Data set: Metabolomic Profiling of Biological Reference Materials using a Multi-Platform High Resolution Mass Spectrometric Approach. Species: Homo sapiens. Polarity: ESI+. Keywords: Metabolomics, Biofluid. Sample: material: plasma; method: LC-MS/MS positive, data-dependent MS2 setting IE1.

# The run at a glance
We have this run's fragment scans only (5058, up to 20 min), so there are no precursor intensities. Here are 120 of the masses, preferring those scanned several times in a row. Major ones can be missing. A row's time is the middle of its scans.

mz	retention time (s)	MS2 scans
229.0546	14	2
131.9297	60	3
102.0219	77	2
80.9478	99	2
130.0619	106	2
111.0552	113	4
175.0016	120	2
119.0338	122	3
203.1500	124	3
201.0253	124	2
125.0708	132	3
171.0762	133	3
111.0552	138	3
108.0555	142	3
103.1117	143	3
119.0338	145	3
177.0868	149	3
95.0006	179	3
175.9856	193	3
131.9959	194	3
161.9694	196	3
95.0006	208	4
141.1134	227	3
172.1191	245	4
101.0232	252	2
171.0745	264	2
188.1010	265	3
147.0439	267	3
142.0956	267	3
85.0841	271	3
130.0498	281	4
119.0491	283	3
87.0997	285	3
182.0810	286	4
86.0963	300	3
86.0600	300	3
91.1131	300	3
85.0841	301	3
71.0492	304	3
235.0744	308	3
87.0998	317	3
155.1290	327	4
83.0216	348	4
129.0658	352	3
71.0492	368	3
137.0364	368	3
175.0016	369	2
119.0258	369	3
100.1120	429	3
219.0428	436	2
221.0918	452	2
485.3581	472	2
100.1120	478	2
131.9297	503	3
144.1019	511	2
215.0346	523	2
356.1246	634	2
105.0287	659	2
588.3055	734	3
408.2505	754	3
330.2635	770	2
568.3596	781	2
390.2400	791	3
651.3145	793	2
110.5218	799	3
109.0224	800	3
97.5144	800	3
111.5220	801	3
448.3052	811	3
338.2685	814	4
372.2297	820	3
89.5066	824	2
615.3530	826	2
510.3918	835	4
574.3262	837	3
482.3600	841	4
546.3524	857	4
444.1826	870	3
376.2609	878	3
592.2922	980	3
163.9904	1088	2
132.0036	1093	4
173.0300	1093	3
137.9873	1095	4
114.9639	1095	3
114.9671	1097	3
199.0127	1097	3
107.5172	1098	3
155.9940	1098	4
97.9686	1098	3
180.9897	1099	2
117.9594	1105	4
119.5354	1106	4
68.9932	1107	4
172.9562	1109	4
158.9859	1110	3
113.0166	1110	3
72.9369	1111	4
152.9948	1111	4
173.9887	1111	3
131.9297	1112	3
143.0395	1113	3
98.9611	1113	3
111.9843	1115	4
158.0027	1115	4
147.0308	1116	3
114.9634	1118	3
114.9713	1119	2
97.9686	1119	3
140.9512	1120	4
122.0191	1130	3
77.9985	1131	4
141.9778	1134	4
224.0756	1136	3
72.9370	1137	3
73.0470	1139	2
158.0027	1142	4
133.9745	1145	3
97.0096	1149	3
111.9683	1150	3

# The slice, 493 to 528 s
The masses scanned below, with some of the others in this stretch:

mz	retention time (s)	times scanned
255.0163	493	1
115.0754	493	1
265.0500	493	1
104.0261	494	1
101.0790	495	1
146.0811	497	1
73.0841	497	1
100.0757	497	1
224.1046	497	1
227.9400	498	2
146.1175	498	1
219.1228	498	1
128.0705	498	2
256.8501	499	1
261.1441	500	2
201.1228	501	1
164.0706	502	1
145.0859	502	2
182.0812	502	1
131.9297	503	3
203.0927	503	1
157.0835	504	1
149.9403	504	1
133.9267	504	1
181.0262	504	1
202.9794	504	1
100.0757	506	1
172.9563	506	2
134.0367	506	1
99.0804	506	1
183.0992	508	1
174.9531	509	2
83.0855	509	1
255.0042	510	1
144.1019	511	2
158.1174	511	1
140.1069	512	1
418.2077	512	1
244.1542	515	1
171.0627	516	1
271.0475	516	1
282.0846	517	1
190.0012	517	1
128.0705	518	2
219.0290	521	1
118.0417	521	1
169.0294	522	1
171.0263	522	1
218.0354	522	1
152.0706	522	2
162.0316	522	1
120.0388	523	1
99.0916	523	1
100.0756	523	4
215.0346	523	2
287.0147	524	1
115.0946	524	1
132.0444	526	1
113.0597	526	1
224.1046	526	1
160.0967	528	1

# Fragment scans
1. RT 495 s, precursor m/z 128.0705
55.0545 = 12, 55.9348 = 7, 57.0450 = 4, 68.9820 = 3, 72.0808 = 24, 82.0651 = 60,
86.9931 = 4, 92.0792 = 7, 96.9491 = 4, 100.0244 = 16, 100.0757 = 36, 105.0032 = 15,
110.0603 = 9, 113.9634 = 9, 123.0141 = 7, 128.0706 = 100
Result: The ion is C6H10NO2+.
Ranked candidates for C6H11NO3 [M+H-H2O]+: N-Isobutyrylglycine, CC(C)C(=O)NCC(=O)O: 0.06; 2-formamido-3-methylbutanoic acid, CC(C)C(NC=O)C(=O)O: 0.04; something else: 0.90
Fragment ions: 128.0706 C6H10NO2+ (precursor); 110.0603 C6H8NO+ loss of H2O; 100.0757 C5H10NO+ loss of CO; 82.0651 C5H8N+ loss of CH2O2; 72.0808 C4H10N+ loss of C2O2; 55.0545 C4H7+ loss of C2H3NO2

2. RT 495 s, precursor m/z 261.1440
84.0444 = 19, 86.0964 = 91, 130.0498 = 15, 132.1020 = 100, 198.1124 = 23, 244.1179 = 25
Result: C11H20N2O5, seen as [M+H]+. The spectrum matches gamma-Glutamylleucine, CC(C)CC(N=C(O)CCC(N)C(=O)O)C(=O)O (MSI level 2). Regioisomers cannot be ruled out by MS2.
Fragment ions: 244.1179 C11H18NO5+ loss of NH3; 198.1124 C10H16NO3+ loss of CH5NO2; 132.1020 C6H14NO2+; 130.0498 C5H8NO3+; 86.0964 C5H12N+; 84.0444 C4H6NO+

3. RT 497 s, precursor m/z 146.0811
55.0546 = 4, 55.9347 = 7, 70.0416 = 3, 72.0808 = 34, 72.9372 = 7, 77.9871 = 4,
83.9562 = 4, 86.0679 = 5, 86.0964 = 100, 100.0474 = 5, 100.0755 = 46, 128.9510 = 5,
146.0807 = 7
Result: C6H12NO3+; most likely C6H11NO3 as [M+H]+. No structure assigned.
Ranked candidates for C6H11NO3 [M+H]+: 3-amino-4-methyl-2-oxopentanoic acid, CC(C)C(N)C(=O)C(=O)O: 0.09; 2-formamido-3-methylbutanoic acid, CC(C)C(NC=O)C(=O)O: 0.08; something else: 0.83
Fragment ions: 146.0807 C6H12NO3+ (precursor); 100.0755 C5H10NO+ loss of CH2O2; 72.0808 C4H10N+ loss of C2H2O3; 55.0546 C4H7+ loss of C2H5NO3

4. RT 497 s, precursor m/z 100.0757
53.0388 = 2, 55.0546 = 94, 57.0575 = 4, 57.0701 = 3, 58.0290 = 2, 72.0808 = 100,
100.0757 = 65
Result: The ion is C5H10NO+.
Fragment ions: 100.0757 C5H10NO+ (precursor); 72.0808 C4H10N+ loss of CO; 55.0546 C4H7+ loss of CH3NO

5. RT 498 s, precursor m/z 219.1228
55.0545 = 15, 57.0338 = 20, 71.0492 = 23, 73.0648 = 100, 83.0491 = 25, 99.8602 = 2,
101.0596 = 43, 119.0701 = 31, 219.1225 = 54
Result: The ion is C10H19O5+.
Fragment ions: 219.1225 C10H19O5+ (precursor); 119.0701 C5H11O3+; 101.0596 C5H9O2+; 83.0491 C5H7O+; 73.0648 C4H9O+; 71.0492 C4H7O+; 57.0338 C3H5O+; 55.0545 C4H7+

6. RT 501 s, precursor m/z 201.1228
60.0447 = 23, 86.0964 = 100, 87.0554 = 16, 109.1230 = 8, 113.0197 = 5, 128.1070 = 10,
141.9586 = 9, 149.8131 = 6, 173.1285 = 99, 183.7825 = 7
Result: C9H17N2O3+; most likely C9H16N2O3 as [M+H]+. No structure assigned. Likely class: Carboxylic acids and derivatives.
Ranked candidates for C9H16N2O3 [M+H]+: Cyclo-(Ile-Ser), CCC(C)C1NC(=O)C(CO)NC1=O: 0.15; CC(C)CC1N=C(O)C(CO)N=C1O: 0.15; something else: 0.70
Fragment ions: 173.1285 C8H17N2O2+ loss of CO; 128.1070 C7H14NO+ loss of C2H3NO2; 87.0554 C3H7N2O+; 86.0964 C5H12N+; 60.0447 C2H6NO+

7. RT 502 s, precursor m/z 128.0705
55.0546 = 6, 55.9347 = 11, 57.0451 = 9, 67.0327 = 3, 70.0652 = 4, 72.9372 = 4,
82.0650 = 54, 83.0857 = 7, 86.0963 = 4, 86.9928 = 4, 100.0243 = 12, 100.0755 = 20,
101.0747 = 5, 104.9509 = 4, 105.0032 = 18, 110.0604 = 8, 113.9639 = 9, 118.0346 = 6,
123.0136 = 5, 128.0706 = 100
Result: The ion is C6H10NO2+. Likely class: Carboxylic acids and derivatives.
Fragment ions: 128.0706 C6H10NO2+ (precursor); 110.0604 C6H8NO+ loss of H2O; 100.0755 C5H10NO+ loss of CO; 82.0650 C5H8N+ loss of CH2O2; 70.0652 C4H8N+ loss of C2H2O2; 55.0546 C4H7+ loss of C2H3NO2

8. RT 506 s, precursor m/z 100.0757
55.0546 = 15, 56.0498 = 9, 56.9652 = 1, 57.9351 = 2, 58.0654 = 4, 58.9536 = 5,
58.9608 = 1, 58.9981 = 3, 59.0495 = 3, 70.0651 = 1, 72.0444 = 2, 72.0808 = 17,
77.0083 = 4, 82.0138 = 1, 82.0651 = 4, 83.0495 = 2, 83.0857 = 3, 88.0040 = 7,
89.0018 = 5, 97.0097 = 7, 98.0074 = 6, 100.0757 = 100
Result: The ion is C5H10NO+.
Fragment ions: 100.0757 C5H10NO+ (precursor); 83.0495 C5H7O+ loss of NH3; 82.0651 C5H8N+ loss of H2O; 72.0808 C4H10N+ loss of CO; 72.0444 C3H6NO+ loss of C2H4; 70.0651 C4H8N+ loss of CH2O; 59.0495 C3H7O+ loss of C2H3N; 58.0654 C3H8N+ loss of C2H2O; 56.0498 C3H6N+ loss of C2H4O; 55.0546 C4H7+ loss of CH3NO

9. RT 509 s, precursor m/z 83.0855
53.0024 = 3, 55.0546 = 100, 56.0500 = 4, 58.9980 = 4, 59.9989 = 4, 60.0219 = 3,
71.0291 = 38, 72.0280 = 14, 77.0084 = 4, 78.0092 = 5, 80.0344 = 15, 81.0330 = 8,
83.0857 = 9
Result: Best ion formula, uncertain: C6H11+. The call may need more than this one scan.
Ranked candidates for C6H12O [M+H-H2O]+: 3-Hexen-1-ol, CCC=CCCO: 0.27; 1-hexen-3-ol, C=CC(O)CCC: 0.05; Cyclohexanol, OC1CCCCC1: 0.05; something else: 0.63
Fragment ions: 83.0857 C6H11+ (precursor); 55.0546 C4H7+ loss of C2H4

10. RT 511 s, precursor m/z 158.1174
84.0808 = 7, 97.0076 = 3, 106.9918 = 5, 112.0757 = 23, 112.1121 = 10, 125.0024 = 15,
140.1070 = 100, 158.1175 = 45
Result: C8H16NO2+; most likely C8H15NO2 as [M+H]+. No structure assigned.
Ranked candidates for C8H15NO2 [M+H]+: 1-(3-hydroxypropyl)piperidin-2-one, O=C1CCCCN1CCCO: 0.17; something else: 0.83
Fragment ions: 158.1175 C8H16NO2+ (precursor); 140.1070 C8H14NO+ loss of H2O; 112.1121 C7H14N+ loss of CH2O2; 112.0757 C6H10NO+ loss of C2H6O; 84.0808 C5H10N+ loss of C3H6O2

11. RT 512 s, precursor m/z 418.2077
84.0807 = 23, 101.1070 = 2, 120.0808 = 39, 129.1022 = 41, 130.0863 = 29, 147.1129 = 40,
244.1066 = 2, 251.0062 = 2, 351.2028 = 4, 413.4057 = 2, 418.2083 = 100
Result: Best ion formula, uncertain: C20H28N5O5+.
Fragment ions: 418.2083 C20H28N5O5+ (precursor); 351.2028 C17H27N4O4+ loss of C3HNO; 147.1129 C6H15N2O2+; 130.0863 C6H12NO2+; 129.1022 C6H13N2O+; 120.0808 C8H10N+; 101.1070 C5H13N2+; 84.0807 C5H10N+

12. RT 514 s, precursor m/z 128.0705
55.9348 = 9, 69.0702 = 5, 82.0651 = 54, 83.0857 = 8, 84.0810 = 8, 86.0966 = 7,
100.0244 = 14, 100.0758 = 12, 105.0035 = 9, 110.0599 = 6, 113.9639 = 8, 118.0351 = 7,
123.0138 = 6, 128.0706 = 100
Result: The ion is C6H10NO2+. Likely class: Carboxylic acids and derivatives.
Fragment ions: 128.0706 C6H10NO2+ (precursor); 110.0599 C6H8NO+ loss of H2O; 100.0758 C5H10NO+ loss of CO; 84.0810 C5H10N+ loss of CO2; 82.0651 C5H8N+ loss of CH2O2; 69.0702 C5H9+ loss of CHNO2

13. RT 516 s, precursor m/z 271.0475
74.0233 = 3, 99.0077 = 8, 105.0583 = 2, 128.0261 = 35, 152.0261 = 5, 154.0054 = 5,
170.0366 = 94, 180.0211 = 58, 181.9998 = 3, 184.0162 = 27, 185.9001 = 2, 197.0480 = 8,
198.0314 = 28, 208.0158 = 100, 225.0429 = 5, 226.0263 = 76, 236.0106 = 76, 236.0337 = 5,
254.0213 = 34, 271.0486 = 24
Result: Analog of Formylkynurenine (NC(CC(=O)c1ccccc1NC=O)C(=O)O); mass difference +33.9610, +Cl -H. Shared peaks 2, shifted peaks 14. Likely C11H11ClN2O4, observed as [M+H]+. Reads as a chlorinated form. The link is tentative.
Fragment ions: 271.0486 C11H12ClN2O4+ (precursor); 254.0213 C11H9ClNO4+ loss of NH3; 236.0106 C11H7ClNO3+ loss of H2O + NH3; 226.0263 C10H9ClNO3+ loss of CH3NO; 225.0429 C10H10ClN2O2+ loss of CH2O2; 208.0158 C10H7ClNO2+ loss of CH5NO2; 198.0314 C9H9ClNO2+ loss of C2H3NO2; 197.0480 C9H10ClN2O+ loss of C2H2O3; 184.0162 C8H7ClNO2+ loss of C3H5NO2; 181.9998 C8H5ClNO2+ loss of C3H7NO2; 180.0211 C9H7ClNO+ loss of C2H5NO3; 170.0366 C8H9ClNO+; 154.0054 C7H5ClNO+; 152.0261 C8H7ClN+; 128.0261 C6H7ClN+; 99.0077 C4H3O3+; 74.0233 C2H4NO2+

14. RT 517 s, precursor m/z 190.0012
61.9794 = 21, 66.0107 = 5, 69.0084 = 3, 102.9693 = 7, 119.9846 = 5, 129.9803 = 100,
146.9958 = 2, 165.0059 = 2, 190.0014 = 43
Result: C5H5ClN3O3+; most likely C5H4ClN3O3 as [M+H]+. No structure assigned.
Fragment ions: 190.0014 C5H5ClN3O3+ (precursor); 129.9803 C3HClN3O+ loss of C2H4O2; 119.9846 C3H3ClNO2+ loss of C2H2N2O; 102.9693 C2ClN2O+ loss of C3H5NO2; 61.9794 CHClN+

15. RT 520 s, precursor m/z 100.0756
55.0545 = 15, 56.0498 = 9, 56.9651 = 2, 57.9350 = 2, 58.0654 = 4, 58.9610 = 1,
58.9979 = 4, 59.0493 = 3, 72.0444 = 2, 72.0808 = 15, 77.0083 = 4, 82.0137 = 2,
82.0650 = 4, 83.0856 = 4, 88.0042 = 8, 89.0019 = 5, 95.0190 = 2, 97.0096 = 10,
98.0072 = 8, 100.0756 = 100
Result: The ion is C5H10NO+.
Fragment ions: 100.0756 C5H10NO+ (precursor); 82.0650 C5H8N+ loss of H2O; 72.0808 C4H10N+ loss of CO; 72.0444 C3H6NO+ loss of C2H4; 59.0493 C3H7O+ loss of C2H3N; 58.0654 C3H8N+ loss of C2H2O; 56.0498 C3H6N+ loss of C2H4O; 55.0545 C4H7+ loss of CH3NO

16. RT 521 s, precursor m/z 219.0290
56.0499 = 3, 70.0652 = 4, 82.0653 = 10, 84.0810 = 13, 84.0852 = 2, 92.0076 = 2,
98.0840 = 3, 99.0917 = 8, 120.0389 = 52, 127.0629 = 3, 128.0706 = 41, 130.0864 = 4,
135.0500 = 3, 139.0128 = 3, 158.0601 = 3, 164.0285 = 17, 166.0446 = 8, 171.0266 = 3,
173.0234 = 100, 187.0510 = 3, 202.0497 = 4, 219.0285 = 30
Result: Best ion formula, uncertain: C9H9ClN2NaO+. Another ion of the same compound would help confirm this.

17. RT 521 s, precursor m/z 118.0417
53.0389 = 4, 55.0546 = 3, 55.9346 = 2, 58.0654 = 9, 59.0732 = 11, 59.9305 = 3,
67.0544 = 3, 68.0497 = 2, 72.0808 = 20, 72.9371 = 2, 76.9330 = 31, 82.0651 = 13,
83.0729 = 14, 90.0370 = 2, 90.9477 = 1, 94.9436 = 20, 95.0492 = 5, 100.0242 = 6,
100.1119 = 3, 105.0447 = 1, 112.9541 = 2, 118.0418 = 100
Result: The ion is C5H9ClN+. May be an in-source fragment.

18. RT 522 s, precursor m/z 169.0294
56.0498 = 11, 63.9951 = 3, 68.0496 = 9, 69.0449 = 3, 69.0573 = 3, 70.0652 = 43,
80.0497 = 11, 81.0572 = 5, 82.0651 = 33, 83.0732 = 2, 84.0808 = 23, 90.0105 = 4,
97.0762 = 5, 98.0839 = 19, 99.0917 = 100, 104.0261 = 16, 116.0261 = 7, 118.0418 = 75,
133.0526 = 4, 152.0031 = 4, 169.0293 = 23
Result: The ion is C5H11Cl2N2+. May be an in-source fragment.
Fragment ions: 169.0293 C5H11Cl2N2+ (precursor); 118.0418 C5H9ClN+ loss of H2ClN; 104.0261 C4H7ClN+ loss of CH4ClN; 99.0917 C5H11N2+ loss of Cl2; 84.0808 C5H10N+ loss of HCl2N; 82.0651 C5H8N+; 70.0652 C4H8N+ loss of CH3Cl2N; 68.0496 C4H6N+; 56.0498 C3H6N+

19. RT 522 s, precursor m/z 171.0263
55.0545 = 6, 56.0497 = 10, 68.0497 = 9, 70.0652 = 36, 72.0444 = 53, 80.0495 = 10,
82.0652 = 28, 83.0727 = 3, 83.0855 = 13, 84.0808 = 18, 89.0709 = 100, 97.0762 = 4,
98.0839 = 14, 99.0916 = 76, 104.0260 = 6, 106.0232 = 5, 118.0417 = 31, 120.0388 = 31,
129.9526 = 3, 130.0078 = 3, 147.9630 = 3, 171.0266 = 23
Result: The ion is C5H11Cl2N2+. The selected precursor is its M+2 isotope peak.

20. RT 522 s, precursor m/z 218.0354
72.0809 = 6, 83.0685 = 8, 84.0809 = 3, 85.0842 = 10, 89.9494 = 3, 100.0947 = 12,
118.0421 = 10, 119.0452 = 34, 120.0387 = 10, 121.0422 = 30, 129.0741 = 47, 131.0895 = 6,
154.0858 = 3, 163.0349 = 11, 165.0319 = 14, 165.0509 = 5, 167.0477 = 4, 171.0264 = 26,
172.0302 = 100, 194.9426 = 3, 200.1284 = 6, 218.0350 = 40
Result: Losses from the precursor: CH2O2 to 172.0302.

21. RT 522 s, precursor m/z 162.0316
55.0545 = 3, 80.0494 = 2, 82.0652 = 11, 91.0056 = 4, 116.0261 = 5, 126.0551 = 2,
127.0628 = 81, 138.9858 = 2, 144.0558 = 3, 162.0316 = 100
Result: Best ion formula, uncertain: C6H9ClNO2+. May be an in-source fragment.
Fragment ions: 162.0316 C6H9ClNO2+ (precursor); 116.0261 C5H7ClN+ loss of CH2O2; 82.0652 C5H8N+ loss of CHClO2

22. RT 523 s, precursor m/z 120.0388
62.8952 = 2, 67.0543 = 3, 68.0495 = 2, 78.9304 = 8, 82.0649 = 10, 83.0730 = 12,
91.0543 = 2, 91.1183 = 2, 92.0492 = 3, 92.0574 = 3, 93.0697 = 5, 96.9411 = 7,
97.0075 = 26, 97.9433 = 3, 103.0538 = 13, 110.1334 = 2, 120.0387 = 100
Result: Unknown.

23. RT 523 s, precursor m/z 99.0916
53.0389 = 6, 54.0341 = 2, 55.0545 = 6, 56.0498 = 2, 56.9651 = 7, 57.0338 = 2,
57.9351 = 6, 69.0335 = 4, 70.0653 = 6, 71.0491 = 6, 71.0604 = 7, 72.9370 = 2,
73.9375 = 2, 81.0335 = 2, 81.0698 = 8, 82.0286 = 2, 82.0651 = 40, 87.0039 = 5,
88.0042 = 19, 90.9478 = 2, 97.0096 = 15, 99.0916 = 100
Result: C5H11N2+; most likely C5H10N2 as [M+H]+. No structure assigned.

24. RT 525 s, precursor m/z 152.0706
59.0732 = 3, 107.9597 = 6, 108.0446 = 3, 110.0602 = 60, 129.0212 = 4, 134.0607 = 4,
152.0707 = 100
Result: The ion is C8H10NO2+.
Fragment ions: 152.0707 C8H10NO2+ (precursor); 134.0607 C8H8NO+ loss of H2O; 110.0602 C6H8NO+ loss of C2H2O; 108.0446 C6H6NO+ loss of C2H4O

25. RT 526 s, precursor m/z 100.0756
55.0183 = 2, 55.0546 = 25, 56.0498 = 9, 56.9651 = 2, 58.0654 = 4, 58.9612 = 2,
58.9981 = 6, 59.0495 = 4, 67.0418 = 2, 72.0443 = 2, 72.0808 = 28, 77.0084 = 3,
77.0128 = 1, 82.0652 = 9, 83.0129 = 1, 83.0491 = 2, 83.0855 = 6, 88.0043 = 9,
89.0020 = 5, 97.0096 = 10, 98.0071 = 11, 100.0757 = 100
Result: The ion is C5H10NO+.
Ranked candidates for C5H9NO [M+H]+: butan-2-one cyanohydrin, CCC(C)(O)C#N: 0.18; something else: 0.82
Fragment ions: 100.0757 C5H10NO+ (precursor); 83.0491 C5H7O+ loss of NH3; 82.0652 C5H8N+ loss of H2O; 72.0808 C4H10N+ loss of CO; 72.0443 C3H6NO+ loss of C2H4; 59.0495 C3H7O+ loss of C2H3N; 58.0654 C3H8N+ loss of C2H2O; 56.0498 C3H6N+ loss of C2H4O; 55.0546 C4H7+ loss of CH3NO; 55.0183 C3H3O+ loss of C2H7N

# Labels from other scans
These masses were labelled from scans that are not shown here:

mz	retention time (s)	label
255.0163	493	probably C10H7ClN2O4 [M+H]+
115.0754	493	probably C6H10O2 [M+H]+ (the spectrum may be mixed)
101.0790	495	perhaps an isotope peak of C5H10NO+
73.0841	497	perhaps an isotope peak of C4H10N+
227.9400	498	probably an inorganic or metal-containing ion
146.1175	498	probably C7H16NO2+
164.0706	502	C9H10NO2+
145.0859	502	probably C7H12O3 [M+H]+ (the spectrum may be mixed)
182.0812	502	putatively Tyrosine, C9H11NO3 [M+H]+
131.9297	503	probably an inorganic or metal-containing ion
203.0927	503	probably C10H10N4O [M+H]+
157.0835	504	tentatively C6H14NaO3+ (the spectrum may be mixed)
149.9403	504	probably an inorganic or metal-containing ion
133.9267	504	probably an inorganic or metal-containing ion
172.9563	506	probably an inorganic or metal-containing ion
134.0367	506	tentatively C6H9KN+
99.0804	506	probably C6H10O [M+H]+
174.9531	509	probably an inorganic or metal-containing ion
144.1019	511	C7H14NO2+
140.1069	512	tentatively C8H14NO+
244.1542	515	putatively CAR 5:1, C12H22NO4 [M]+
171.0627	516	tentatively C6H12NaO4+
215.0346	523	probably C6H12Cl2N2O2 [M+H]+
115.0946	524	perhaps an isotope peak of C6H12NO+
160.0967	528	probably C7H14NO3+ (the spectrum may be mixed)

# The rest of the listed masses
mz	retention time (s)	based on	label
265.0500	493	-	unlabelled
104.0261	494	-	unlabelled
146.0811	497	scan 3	probably C6H11NO3 [M+H]+
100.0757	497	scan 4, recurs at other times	C5H10NO+ (perhaps background, or a peak's tail)
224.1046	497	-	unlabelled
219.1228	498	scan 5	C10H19O5+
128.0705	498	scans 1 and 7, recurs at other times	C6H10NO2+ (perhaps background, or a peak's tail)
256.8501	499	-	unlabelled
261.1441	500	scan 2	putatively gamma-Glutamylleucine or an isomer, C11H20N2O5 [M+H]+
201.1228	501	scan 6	probably C9H16N2O3 [M+H]+
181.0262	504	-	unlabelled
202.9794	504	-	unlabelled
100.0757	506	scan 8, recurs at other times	C5H10NO+ (perhaps background, or a peak's tail)
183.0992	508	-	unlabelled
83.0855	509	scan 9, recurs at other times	tentatively C6H11+ (perhaps background, or a peak's tail)
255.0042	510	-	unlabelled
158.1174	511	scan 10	probably C8H15NO2 [M+H]+
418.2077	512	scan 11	tentatively C20H28N5O5+
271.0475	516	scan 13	probably C11H11ClN2O4 [M+H]+
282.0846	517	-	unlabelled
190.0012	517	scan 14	probably C5H4ClN3O3 [M+H]+
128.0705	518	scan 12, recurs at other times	C6H10NO2+ (perhaps background, or a peak's tail)
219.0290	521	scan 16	tentatively C9H9ClN2NaO+
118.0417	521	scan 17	probably C5H9ClN+
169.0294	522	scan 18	C5H11Cl2N2+
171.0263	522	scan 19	perhaps an isotope peak of C5H11Cl2N2+
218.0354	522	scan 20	unlabelled
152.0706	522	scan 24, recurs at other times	C8H10NO2+ (perhaps background, or a peak's tail)
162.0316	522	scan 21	tentatively C6H9ClNO2+
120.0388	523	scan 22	unlabelled
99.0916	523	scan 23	probably C5H10N2 [M+H]+
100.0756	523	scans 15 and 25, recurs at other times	C5H10NO+ (perhaps background, or a peak's tail)
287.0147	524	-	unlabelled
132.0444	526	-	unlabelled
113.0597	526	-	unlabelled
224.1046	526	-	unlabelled